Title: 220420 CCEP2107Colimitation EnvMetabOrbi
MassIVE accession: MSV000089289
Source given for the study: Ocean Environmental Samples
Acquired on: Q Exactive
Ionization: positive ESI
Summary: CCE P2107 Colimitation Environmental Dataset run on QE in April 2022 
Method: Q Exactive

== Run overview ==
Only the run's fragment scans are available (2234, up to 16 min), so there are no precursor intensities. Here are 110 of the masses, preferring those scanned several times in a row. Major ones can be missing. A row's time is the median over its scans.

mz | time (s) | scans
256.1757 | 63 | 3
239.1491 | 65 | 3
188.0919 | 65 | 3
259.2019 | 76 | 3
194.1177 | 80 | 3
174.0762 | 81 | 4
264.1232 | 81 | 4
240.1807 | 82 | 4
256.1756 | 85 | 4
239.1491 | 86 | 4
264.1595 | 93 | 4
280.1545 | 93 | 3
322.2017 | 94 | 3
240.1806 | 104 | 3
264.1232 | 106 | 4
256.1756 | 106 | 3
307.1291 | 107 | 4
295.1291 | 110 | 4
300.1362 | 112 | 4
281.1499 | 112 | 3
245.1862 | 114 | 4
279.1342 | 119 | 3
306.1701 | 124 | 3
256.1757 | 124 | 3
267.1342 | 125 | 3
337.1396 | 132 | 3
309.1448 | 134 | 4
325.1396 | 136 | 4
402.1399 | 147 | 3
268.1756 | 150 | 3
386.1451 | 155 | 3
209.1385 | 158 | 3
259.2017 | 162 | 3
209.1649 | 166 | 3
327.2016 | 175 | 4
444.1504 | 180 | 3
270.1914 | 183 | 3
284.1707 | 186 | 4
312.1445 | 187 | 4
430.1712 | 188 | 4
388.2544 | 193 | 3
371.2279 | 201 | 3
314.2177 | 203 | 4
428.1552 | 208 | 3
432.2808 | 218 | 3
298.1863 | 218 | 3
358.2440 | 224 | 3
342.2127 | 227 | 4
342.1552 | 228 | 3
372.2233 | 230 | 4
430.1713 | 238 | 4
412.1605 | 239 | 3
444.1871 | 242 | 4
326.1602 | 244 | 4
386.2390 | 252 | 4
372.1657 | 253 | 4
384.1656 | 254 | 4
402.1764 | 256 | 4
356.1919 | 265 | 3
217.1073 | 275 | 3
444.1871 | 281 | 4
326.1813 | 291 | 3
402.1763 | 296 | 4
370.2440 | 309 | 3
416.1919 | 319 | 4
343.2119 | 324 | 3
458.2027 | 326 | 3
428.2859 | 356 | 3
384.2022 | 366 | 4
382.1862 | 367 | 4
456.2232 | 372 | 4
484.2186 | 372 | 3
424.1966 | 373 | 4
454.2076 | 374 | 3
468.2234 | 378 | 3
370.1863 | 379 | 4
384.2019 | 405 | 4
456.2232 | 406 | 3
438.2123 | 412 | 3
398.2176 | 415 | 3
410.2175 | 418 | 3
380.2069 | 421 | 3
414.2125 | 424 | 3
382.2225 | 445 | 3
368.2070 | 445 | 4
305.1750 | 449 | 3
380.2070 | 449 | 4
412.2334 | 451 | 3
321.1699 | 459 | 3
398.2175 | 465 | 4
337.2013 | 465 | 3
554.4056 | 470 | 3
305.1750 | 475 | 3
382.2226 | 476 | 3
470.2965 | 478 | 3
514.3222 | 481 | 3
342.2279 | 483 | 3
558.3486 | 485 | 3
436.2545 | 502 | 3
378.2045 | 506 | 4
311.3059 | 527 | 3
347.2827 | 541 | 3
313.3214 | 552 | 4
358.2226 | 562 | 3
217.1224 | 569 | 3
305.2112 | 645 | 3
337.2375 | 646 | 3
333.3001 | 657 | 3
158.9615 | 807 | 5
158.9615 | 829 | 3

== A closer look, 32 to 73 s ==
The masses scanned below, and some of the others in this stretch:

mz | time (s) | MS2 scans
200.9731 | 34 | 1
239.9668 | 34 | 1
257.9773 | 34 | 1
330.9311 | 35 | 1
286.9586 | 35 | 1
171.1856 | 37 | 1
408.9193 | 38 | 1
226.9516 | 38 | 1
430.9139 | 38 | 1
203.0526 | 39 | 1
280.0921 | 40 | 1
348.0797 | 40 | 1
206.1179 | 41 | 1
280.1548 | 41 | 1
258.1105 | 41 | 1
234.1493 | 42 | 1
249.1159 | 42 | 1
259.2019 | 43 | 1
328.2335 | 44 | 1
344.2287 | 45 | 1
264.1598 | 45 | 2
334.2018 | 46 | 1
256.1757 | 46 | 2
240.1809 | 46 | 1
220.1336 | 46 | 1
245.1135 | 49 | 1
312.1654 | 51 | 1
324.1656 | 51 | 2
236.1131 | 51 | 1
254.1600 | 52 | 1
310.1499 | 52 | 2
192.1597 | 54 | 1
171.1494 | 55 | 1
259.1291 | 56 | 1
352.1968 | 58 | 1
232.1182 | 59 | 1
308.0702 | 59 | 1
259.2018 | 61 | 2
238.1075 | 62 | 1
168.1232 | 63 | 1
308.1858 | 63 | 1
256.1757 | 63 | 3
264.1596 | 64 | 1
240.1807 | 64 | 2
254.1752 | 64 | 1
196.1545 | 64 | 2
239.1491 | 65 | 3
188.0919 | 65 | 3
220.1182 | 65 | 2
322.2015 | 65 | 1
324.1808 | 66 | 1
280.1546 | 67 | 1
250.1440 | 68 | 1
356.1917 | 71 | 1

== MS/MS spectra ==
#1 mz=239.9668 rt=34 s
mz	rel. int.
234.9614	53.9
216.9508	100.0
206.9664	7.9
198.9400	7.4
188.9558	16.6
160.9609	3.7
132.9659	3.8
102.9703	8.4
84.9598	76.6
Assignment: Reads as inorganic or metal-containing ion. Confidence 0.80.

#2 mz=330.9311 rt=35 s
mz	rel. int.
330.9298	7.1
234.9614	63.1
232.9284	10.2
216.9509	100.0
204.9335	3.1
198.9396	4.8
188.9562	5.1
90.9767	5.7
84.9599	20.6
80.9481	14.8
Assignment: Reads as inorganic or metal-containing ion. Confidence 0.80.

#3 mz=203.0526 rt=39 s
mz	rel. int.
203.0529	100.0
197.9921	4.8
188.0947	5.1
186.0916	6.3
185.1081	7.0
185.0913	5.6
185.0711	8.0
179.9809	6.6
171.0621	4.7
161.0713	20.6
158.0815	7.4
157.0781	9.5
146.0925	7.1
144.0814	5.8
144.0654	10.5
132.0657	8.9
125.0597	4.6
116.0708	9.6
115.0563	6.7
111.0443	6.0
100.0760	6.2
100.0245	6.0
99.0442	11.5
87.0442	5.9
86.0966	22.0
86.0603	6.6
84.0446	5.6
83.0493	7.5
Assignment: Small ions: 87.0442 C4H7O2+, 84.0446 C4H6NO+. Possible markers: 84.0446 (glutamate or glutamine fragment).

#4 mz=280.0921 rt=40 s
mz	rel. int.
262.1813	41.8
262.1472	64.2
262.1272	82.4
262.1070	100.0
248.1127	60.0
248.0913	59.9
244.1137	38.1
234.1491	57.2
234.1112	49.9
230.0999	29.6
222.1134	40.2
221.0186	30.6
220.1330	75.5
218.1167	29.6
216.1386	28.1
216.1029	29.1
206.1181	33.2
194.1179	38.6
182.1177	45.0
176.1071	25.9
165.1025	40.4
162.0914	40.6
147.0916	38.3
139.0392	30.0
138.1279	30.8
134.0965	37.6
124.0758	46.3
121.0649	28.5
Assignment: The ion is C8H20NNaO6P+. Another ion of the same compound would help confirm this.

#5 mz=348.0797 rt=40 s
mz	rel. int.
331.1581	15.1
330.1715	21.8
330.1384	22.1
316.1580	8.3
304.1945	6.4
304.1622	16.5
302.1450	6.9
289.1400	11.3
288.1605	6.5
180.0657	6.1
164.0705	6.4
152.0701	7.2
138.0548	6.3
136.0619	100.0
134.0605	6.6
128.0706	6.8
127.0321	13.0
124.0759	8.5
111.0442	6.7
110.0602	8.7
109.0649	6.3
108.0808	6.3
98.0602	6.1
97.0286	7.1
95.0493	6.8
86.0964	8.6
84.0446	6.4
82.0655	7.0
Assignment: Small ions: 138.0548 C7H8NO2+, 136.0619 C5H6N5+, 128.0706 C6H10NO2+, 124.0759 C7H10NO+, 111.0442 C6H7O2+, 110.0602 C6H8NO+, 109.0649 C7H9O+, 108.0808 C7H10N+, 98.0602 C5H8NO+, 97.0286 C5H5O2+, 95.0493 C6H7O+, 86.0964 C5H12N+, 84.0446 C4H6NO+, 82.0655 C5H8N+. Possible markers: 136.0619 (protonated adenine). Tentative formulas, best first: C11H18N5O4S2+, score 0.17.

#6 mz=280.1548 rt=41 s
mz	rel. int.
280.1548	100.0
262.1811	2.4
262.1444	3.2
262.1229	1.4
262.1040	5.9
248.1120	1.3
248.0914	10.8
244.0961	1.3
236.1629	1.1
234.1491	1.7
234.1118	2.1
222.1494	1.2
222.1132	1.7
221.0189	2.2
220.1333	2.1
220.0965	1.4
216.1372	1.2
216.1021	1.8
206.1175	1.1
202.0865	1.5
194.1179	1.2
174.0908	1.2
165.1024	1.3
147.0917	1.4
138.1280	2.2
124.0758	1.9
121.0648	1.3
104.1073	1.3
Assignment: Best ion formula, uncertain: C15H22NO4+. A better scan would help confirm this.

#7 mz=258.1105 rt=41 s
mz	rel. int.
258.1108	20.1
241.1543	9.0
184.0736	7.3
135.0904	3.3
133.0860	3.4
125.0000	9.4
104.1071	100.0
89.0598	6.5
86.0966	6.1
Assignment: Tentative formulas, best first: C8H21NO6P+, score 0.59; C10H21KNO4+, score 0.12. Assuming C8H21NO6P+: fragment formulas: 184.0736 C5H15NO4P+, 125.0000 C2H6O4P+, 104.1071 C5H14NO+, 89.0598 C4H9O2+, 86.0966 C5H12N+. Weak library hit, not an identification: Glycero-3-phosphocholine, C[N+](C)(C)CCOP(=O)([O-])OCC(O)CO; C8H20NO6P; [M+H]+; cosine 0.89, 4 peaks.

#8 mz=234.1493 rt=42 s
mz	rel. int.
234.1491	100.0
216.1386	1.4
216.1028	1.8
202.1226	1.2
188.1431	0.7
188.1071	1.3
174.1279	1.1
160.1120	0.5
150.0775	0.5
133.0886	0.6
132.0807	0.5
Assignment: The ion is C14H20NO2+. Confidence 1.00.
Annotated peaks:
  234.1491: C14H20NO2+ (precursor)
  216.1386: C14H18NO+ (H2O lost)
  202.1226: C13H16NO+ (CH4O lost)
  188.1431: C13H18N+ (CH2O2 lost)
  188.1071: C12H14NO+ (C2H6O lost)
  174.1279: C12H16N+ (C2H4O2 lost)
  160.1120: C11H14N+ (C3H6O2 lost)
  132.0807: C9H10N+

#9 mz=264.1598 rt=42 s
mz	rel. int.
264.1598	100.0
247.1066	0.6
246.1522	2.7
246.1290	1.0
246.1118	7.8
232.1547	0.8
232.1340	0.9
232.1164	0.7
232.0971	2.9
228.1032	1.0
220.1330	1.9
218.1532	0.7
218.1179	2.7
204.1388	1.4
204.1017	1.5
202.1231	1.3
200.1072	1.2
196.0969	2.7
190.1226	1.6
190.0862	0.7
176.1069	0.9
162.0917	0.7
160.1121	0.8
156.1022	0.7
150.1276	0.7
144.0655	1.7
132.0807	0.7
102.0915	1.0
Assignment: The ion is C15H22NO3+. Confidence 0.95.
Annotated peaks:
  264.1598: C15H22NO3+ (precursor)
  232.1340: C14H18NO2+ (CH4O lost)
  220.1330: C13H18NO2+ (C2H4O lost)
  218.1179: C13H16NO2+ (C2H6O lost)
  204.1388: C13H18NO+ (C2H4O2 lost)
  204.1017: C12H14NO2+ (C3H8O lost)
  202.1231: C13H16NO+ (C2H6O2 lost)
  200.1072: C13H14NO+
  196.0969: C10H14NO3+ (C5H8 lost)
  190.1226: C12H16NO+ (C3H6O2 lost)
  190.0862: C11H12NO2+ (C4H10O lost)
  176.1069: C11H14NO+ (C4H8O2 lost)
  162.0917: C10H12NO+
  160.1121: C11H14N+
  156.1022: C8H14NO2+
  150.1276: C10H16N+
  144.0655: C6H10NO3+
  132.0807: C9H10N+
  102.0915: C5H12NO+

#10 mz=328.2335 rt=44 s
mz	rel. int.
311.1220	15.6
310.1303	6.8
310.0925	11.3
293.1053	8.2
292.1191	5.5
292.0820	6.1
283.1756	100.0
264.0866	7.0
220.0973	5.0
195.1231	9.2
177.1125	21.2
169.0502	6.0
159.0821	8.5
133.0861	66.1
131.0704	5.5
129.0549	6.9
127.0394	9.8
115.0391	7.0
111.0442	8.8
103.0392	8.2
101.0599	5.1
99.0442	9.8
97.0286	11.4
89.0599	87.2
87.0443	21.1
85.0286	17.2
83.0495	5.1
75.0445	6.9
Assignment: Best ion formula, uncertain: C14H34NO7+. Confidence 0.58.
Annotated peaks:
  283.1756: C12H27O7+ (C2H7N lost)
  195.1231: C8H19O5+
  177.1125: C8H17O4+
  133.0861: C6H13O3+
  131.0704: C6H11O3+
  129.0549: C6H9O3+
  127.0394: C6H7O3+
  115.0391: C5H7O3+
  111.0442: C6H7O2+
  103.0392: C4H7O3+
  101.0599: C5H9O2+
  99.0442: C5H7O2+
  97.0286: C5H5O2+
  89.0599: C4H9O2+
  87.0443: C4H7O2+
  85.0286: C4H5O2+
  83.0495: C5H7O+
  75.0445: C3H7O2+
Structure candidates for C14H30O7 [M+NH4]+, most likely first:
  0.10 CCOCCOCCOCCOCCOCCOCCO
  0.04 CCC(O)COCCOCCOCCOCCOCCO
  0.86 none of these

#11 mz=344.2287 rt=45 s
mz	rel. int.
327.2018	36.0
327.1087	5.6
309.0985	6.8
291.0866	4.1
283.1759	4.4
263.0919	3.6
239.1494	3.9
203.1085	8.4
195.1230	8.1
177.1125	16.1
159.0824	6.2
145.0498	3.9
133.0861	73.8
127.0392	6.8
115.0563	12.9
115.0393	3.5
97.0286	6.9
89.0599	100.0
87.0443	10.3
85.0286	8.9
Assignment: Likely heptaethylene glycol, OCCOCCOCCOCCOCCOCCOCCO or a close isomer (C14H30O8, [M+NH4]+). Confidence 0.87.
Annotated peaks:
  327.2018: C14H31O8+ (NH3 lost)
  283.1759: C12H27O7+ (C2H7NO lost)
  195.1230: C8H19O5+
  177.1125: C8H17O4+
  133.0861: C6H13O3+
  127.0392: C6H7O3+
  97.0286: C5H5O2+
  89.0599: C4H9O2+
  87.0443: C4H7O2+
  85.0286: C4H5O2+
Structure candidates for C14H30O8 [M+NH4]+, most likely first:
  0.14 heptaethylene glycol, OCCOCCOCCOCCOCCOCCOCCO
  0.86 none of these

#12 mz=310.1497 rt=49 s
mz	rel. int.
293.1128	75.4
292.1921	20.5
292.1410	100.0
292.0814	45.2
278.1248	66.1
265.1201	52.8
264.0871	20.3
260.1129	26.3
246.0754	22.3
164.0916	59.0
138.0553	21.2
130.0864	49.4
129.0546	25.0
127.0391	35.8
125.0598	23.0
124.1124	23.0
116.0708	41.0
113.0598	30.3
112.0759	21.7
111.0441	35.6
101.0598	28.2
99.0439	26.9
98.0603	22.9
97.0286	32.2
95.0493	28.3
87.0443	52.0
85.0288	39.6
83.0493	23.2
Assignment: The ion is C12H24NO8+. Confidence 0.91.
Annotated peaks:
  278.1248: C11H20NO7+ (CH4O lost)
  260.1129: C11H18NO6+
  164.0916: C6H14NO4+
  138.0553: C7H8NO2+
  130.0864: C6H12NO2+
  129.0546: C6H9O3+
  127.0391: C6H7O3+
  125.0598: C7H9O2+
  124.1124: C8H14N+
  116.0708: C5H10NO2+
  113.0598: C6H9O2+
  112.0759: C6H10NO+
  111.0441: C6H7O2+
  101.0598: C5H9O2+
  99.0439: C5H7O2+
  98.0603: C5H8NO+
  97.0286: C5H5O2+
  95.0493: C6H7O+
  87.0443: C4H7O2+
  85.0288: C4H5O2+
  83.0493: C5H7O+

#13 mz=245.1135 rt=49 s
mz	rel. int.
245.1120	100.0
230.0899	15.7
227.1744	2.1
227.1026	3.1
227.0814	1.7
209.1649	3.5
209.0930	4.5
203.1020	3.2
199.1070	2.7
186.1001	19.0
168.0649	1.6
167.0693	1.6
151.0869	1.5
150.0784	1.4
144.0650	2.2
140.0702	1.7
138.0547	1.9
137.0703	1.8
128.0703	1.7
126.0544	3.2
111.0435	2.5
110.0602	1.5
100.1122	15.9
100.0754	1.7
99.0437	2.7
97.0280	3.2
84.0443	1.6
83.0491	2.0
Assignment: [M+H]+ of C10H16N2O5; best candidate, uncertain: palythine, COC1C(=N)CC(O)(CO)CC1=NCC(=O)O. Confidence 0.67. Class: Carboxylic acids and derivatives.
Annotated peaks:
  245.1120: C10H17N2O5+ (precursor)
  230.0899: C9H14N2O5+•
  227.1026: C10H15N2O4+ (H2O lost)
  209.0930: C10H13N2O3+ (2 H2O lost)
  203.1020: C8H15N2O4+ (C2H2O lost)
  199.1070: C9H15N2O3+ (CH2O2 lost)
  168.0649: C8H10NO3+ (C2H7NO2 lost)
  151.0869: C8H11N2O+ (C2H6O4 lost)
  144.0650: C6H10NO3+
  140.0702: C7H10NO2+
  138.0547: C7H8NO2+
  137.0703: C7H9N2O+
  128.0703: C6H10NO2+
  126.0544: C6H8NO2+
  111.0435: C6H7O2+
  110.0602: C6H8NO+
  100.1122: C6H14N+
  100.0754: C5H10NO+
  99.0437: C5H7O2+
  97.0280: C5H5O2+
  84.0443: C4H6NO+
  83.0491: C5H7O+
Structure candidates for C10H16N2O5 [M+H]+, most likely first:
  0.67 palythine, COC1C(=N)CC(O)(CO)CC1=NCC(=O)O
  0.33 none of these

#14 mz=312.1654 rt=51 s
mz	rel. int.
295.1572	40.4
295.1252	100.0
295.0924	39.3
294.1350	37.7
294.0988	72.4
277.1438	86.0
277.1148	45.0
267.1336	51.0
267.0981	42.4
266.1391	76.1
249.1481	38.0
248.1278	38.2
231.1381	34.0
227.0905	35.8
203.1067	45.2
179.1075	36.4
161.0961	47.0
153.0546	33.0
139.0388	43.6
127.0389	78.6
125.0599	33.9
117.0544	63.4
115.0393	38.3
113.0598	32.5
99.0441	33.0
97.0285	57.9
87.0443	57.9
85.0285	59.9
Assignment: The ion is C12H26NO8+. Another ion of the same compound would help confirm this.

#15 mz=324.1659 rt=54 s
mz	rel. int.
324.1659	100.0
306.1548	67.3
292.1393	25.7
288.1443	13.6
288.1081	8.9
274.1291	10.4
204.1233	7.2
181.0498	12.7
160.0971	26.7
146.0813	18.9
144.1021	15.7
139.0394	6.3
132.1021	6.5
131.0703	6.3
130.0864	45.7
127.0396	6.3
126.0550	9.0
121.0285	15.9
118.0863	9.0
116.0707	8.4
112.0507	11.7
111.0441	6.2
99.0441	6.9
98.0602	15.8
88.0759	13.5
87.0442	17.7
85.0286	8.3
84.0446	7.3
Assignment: The ion is C13H26NO8+. A better scan would help confirm this. Confidence 0.96.
Annotated peaks:
  324.1659: C13H26NO8+ (precursor)
  306.1548: C13H24NO7+ (H2O lost)
  292.1393: C12H22NO7+ (CH4O lost)
  288.1443: C13H22NO6+ (2 H2O lost)
  274.1291: C12H20NO6+
  204.1233: C9H18NO4+
  160.0971: C7H14NO3+
  146.0813: C6H12NO3+
  144.1021: C7H14NO2+
  139.0394: C7H7O3+
  132.1021: C6H14NO2+
  131.0703: C6H11O3+
  130.0864: C6H12NO2+
  127.0396: C6H7O3+
  126.0550: C6H8NO2+
  121.0285: C7H5O2+
  118.0863: C5H12NO2+
  116.0707: C5H10NO2+
  111.0441: C6H7O2+
  99.0441: C5H7O2+
  98.0602: C5H8NO+
  88.0759: C4H10NO+
  87.0442: C4H7O2+
  85.0286: C4H5O2+
  84.0446: C4H6NO+

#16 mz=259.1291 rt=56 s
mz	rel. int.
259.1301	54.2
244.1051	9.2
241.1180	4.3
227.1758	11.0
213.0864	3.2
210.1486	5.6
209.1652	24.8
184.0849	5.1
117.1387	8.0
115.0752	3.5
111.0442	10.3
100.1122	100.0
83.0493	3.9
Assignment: C11H19N2O5+; most likely C11H18N2O5 as [M+H]+. No structure assigned. Confidence 0.71.
Annotated peaks:
  259.1301: C11H19N2O5+ (precursor)
  241.1180: C11H17N2O4+ (H2O lost)
  111.0442: C6H7O2+
  100.1122: C6H14N+

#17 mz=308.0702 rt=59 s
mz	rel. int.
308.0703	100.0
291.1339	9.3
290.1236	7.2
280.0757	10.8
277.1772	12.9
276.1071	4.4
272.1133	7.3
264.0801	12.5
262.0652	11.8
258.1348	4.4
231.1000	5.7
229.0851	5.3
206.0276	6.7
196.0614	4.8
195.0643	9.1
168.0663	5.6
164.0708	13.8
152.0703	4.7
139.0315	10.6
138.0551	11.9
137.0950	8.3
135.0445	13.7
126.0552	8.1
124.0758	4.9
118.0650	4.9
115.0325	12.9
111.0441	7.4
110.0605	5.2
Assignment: C13H14N3O4S+; most likely C13H13N3O4S as [M+H]+. No structure assigned. A better scan would help confirm this. Confidence 0.75.
Annotated peaks:
  308.0703: C13H14N3O4S+ (precursor)
  280.0757: C12H14N3O3S+ (CO lost)
  264.0801: C12H14N3O2S+ (CO2 lost)
  262.0652: C12H12N3O2S+ (CH2O2 lost)
  231.1000: C12H13N3O2+•
  229.0851: C12H11N3O2+•
  206.0276: C10H8NO2S+
  196.0614: C9H10NO4+
  195.0643: C8H9N3O3+•
  168.0663: C8H10NO3+
  164.0708: C9H10NO2+
  152.0703: C8H10NO2+
  138.0551: C7H8NO2+
  137.0950: C7H11N3+•
  135.0445: C8H7O2+
  126.0552: C6H8NO2+
  124.0758: C7H10NO+
  118.0650: C8H8N+
  115.0325: C4H7N2S+
  111.0441: C6H7O2+
  110.0605: C6H8NO+

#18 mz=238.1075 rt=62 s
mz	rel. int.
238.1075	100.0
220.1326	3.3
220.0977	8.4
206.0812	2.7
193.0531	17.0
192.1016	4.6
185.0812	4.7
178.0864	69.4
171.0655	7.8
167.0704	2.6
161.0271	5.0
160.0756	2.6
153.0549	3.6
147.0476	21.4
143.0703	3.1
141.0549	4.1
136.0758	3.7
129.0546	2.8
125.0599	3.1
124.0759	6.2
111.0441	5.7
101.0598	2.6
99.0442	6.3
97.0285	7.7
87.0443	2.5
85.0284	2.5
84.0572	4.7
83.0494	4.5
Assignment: C12H16NO4+; most likely C12H15NO4 as [M+H]+. No structure assigned. Confidence 0.88.
Annotated peaks:
  238.1075: C12H16NO4+ (precursor)
  220.0977: C12H14NO3+ (H2O lost)
  192.1016: C11H14NO2+ (CH2O2 lost)
  185.0812: C9H13O4+ (C3H3N lost)
  178.0864: C10H12NO2+ (C2H4O2 lost)
  171.0655: C8H11O4+ (C4H5N lost)
  153.0549: C8H9O3+ (C4H7NO lost)
  143.0703: C7H11O3+ (C5H5NO lost)
  141.0549: C7H9O3+ (C5H7NO lost)
  136.0758: C8H10NO+
  129.0546: C6H9O3+
  125.0599: C7H9O2+
  124.0759: C7H10NO+
  111.0441: C6H7O2+
  99.0442: C5H7O2+
  97.0285: C5H5O2+
  83.0494: C5H7O+

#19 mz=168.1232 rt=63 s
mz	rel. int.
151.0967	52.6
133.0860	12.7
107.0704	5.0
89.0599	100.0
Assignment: [M+NH4]+ of C6H14O4, probably Triethylene glycol, OCCOCCOCCO. Confidence 0.81. Class: Organooxygen compounds.
Annotated peaks:
  151.0967: C6H15O4+ (NH3 lost)
  133.0860: C6H13O3+ (H2O + NH3 lost)
  107.0704: C4H11O3+ from *OCCOCCO
  89.0599: C4H9O2+ from *CCOCCO
Structure candidates for C6H14O4 [M+NH4]+, most likely first:
  0.81 Triethylene glycol, OCCOCCOCCO
  0.19 none of these

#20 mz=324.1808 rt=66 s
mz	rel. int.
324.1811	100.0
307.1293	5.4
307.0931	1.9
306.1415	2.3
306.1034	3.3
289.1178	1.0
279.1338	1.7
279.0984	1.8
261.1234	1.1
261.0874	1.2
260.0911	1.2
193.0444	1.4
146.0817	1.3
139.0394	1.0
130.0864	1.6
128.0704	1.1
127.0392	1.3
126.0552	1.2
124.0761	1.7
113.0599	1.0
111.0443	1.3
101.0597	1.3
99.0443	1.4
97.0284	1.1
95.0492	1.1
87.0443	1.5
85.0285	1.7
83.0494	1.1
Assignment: Best ion formula, uncertain: C17H26NO5+. Another ion of the same compound would help confirm this. Confidence 0.82.
Annotated peaks:
  324.1811: C17H26NO5+ (precursor)
  146.0817: C6H12NO3+
  139.0394: C7H7O3+
  130.0864: C6H12NO2+
  128.0704: C6H10NO2+
  127.0392: C6H7O3+
  126.0552: C6H8NO2+
  124.0761: C7H10NO+
  113.0599: C6H9O2+
  111.0443: C6H7O2+
  101.0597: C5H9O2+
  99.0443: C5H7O2+
  97.0284: C5H5O2+
  95.0492: C6H7O+
  87.0443: C4H7O2+
  85.0285: C4H5O2+
  83.0494: C5H7O+

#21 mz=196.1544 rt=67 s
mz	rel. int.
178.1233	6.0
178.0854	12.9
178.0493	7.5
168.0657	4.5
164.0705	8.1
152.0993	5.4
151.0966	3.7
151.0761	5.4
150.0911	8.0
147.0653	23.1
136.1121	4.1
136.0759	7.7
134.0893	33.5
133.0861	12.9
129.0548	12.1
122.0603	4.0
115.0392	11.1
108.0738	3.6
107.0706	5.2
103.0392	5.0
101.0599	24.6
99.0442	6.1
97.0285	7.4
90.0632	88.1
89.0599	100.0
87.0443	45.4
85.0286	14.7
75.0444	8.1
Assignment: Best ion formula, uncertain: C8H22NO4+. Confidence 0.69.
Annotated peaks:
  133.0861: C6H13O3+
  107.0706: C4H11O3+ (C4H11NO lost)
  103.0392: C4H7O3+
  101.0599: C5H9O2+
  99.0442: C5H7O2+
  89.0599: C4H9O2+
  87.0443: C4H7O2+
  85.0286: C4H5O2+
  75.0444: C3H7O2+
Structure candidates for C8H18O4 [M+NH4]+, most likely first:
  0.34 2-[2-(2-Ethoxyethoxy)ethoxy]ethanol, CCOCCOCCOCCO
  0.66 none of these

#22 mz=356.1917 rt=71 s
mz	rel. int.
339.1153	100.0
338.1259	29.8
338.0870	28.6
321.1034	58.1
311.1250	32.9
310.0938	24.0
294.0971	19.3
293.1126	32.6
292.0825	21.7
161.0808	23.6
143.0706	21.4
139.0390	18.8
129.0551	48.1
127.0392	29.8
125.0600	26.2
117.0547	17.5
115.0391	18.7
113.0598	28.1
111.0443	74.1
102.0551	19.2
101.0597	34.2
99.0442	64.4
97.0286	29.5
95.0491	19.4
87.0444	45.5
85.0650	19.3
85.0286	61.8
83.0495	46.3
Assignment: C14H30NO9+; most likely C14H26O9 as [M+NH4]+. No structure assigned. Confidence 0.89.
Annotated peaks:
  161.0808: C7H13O4+
  143.0706: C7H11O3+
  139.0390: C7H7O3+
  129.0551: C6H9O3+
  127.0392: C6H7O3+
  125.0600: C7H9O2+
  117.0547: C5H9O3+
  115.0391: C5H7O3+
  113.0598: C6H9O2+
  111.0443: C6H7O2+
  101.0597: C5H9O2+
  99.0442: C5H7O2+
  97.0286: C5H5O2+
  95.0491: C6H7O+
  87.0444: C4H7O2+
  85.0650: C5H9O+
  85.0286: C4H5O2+
  83.0495: C5H7O+

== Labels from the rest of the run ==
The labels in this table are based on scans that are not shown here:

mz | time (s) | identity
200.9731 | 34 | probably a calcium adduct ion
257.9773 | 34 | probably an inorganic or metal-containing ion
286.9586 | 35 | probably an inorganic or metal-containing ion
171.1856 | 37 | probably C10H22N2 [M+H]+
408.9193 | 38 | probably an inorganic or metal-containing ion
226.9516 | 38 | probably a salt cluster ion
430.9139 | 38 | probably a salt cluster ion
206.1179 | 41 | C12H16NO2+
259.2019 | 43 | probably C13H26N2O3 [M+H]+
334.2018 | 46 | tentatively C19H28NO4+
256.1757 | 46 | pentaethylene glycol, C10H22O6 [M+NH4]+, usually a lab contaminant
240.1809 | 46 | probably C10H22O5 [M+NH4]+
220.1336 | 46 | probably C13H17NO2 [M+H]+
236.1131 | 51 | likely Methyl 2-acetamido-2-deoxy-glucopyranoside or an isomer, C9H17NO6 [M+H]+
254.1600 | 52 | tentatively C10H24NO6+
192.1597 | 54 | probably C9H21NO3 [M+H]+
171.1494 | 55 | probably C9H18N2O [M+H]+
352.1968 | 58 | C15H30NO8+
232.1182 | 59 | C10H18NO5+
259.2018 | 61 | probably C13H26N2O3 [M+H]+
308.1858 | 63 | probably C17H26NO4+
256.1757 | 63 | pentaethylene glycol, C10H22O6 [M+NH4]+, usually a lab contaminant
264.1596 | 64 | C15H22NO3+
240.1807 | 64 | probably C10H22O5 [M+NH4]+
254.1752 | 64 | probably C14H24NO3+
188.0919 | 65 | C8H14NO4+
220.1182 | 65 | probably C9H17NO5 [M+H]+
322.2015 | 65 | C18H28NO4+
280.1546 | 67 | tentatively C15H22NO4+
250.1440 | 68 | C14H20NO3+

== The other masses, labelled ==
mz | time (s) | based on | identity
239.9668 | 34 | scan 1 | probably an inorganic or metal-containing ion
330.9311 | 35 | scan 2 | probably an inorganic or metal-containing ion
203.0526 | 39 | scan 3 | unknown
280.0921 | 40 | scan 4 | probably C8H20NNaO6P+
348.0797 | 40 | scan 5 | unknown
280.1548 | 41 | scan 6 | tentatively C15H22NO4+
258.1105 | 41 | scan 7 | unknown
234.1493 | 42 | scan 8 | C14H20NO2+
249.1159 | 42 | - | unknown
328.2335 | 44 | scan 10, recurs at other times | tentatively C14H34NO7+ (perhaps background, or a peak's tail)
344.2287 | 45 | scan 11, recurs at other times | likely heptaethylene glycol or an isomer, C14H30O8 [M+NH4]+, usually a lab contaminant (perhaps background, or a peak's tail)
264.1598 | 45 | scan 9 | C15H22NO3+
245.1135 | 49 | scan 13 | tentatively palythine, C10H16N2O5 [M+H]+
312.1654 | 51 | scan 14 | probably C12H26NO8+
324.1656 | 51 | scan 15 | probably C13H26NO8+
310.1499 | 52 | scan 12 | C12H24NO8+
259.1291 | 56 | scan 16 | probably C11H18N2O5 [M+H]+
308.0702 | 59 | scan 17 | probably C13H13N3O4S [M+H]+
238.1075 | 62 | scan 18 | probably C12H15NO4 [M+H]+
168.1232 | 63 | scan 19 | likely Triethylene glycol, C6H14O4 [M+NH4]+, usually a lab contaminant
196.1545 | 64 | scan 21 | tentatively C8H22NO4+
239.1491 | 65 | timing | probably [M+H]+ of the molecule that gives 256.1757 (pentaethylene glycol), usually a lab contaminant
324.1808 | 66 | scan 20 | tentatively C17H26NO5+
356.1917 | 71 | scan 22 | probably C14H26O9 [M+NH4]+

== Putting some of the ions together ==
- At 63 s, 2 masses probably come from one molecule, pentaethylene glycol (C10H22O6), usually a lab contaminant: 256.1757 [M+NH4]+ and 239.1491 [M+H]+.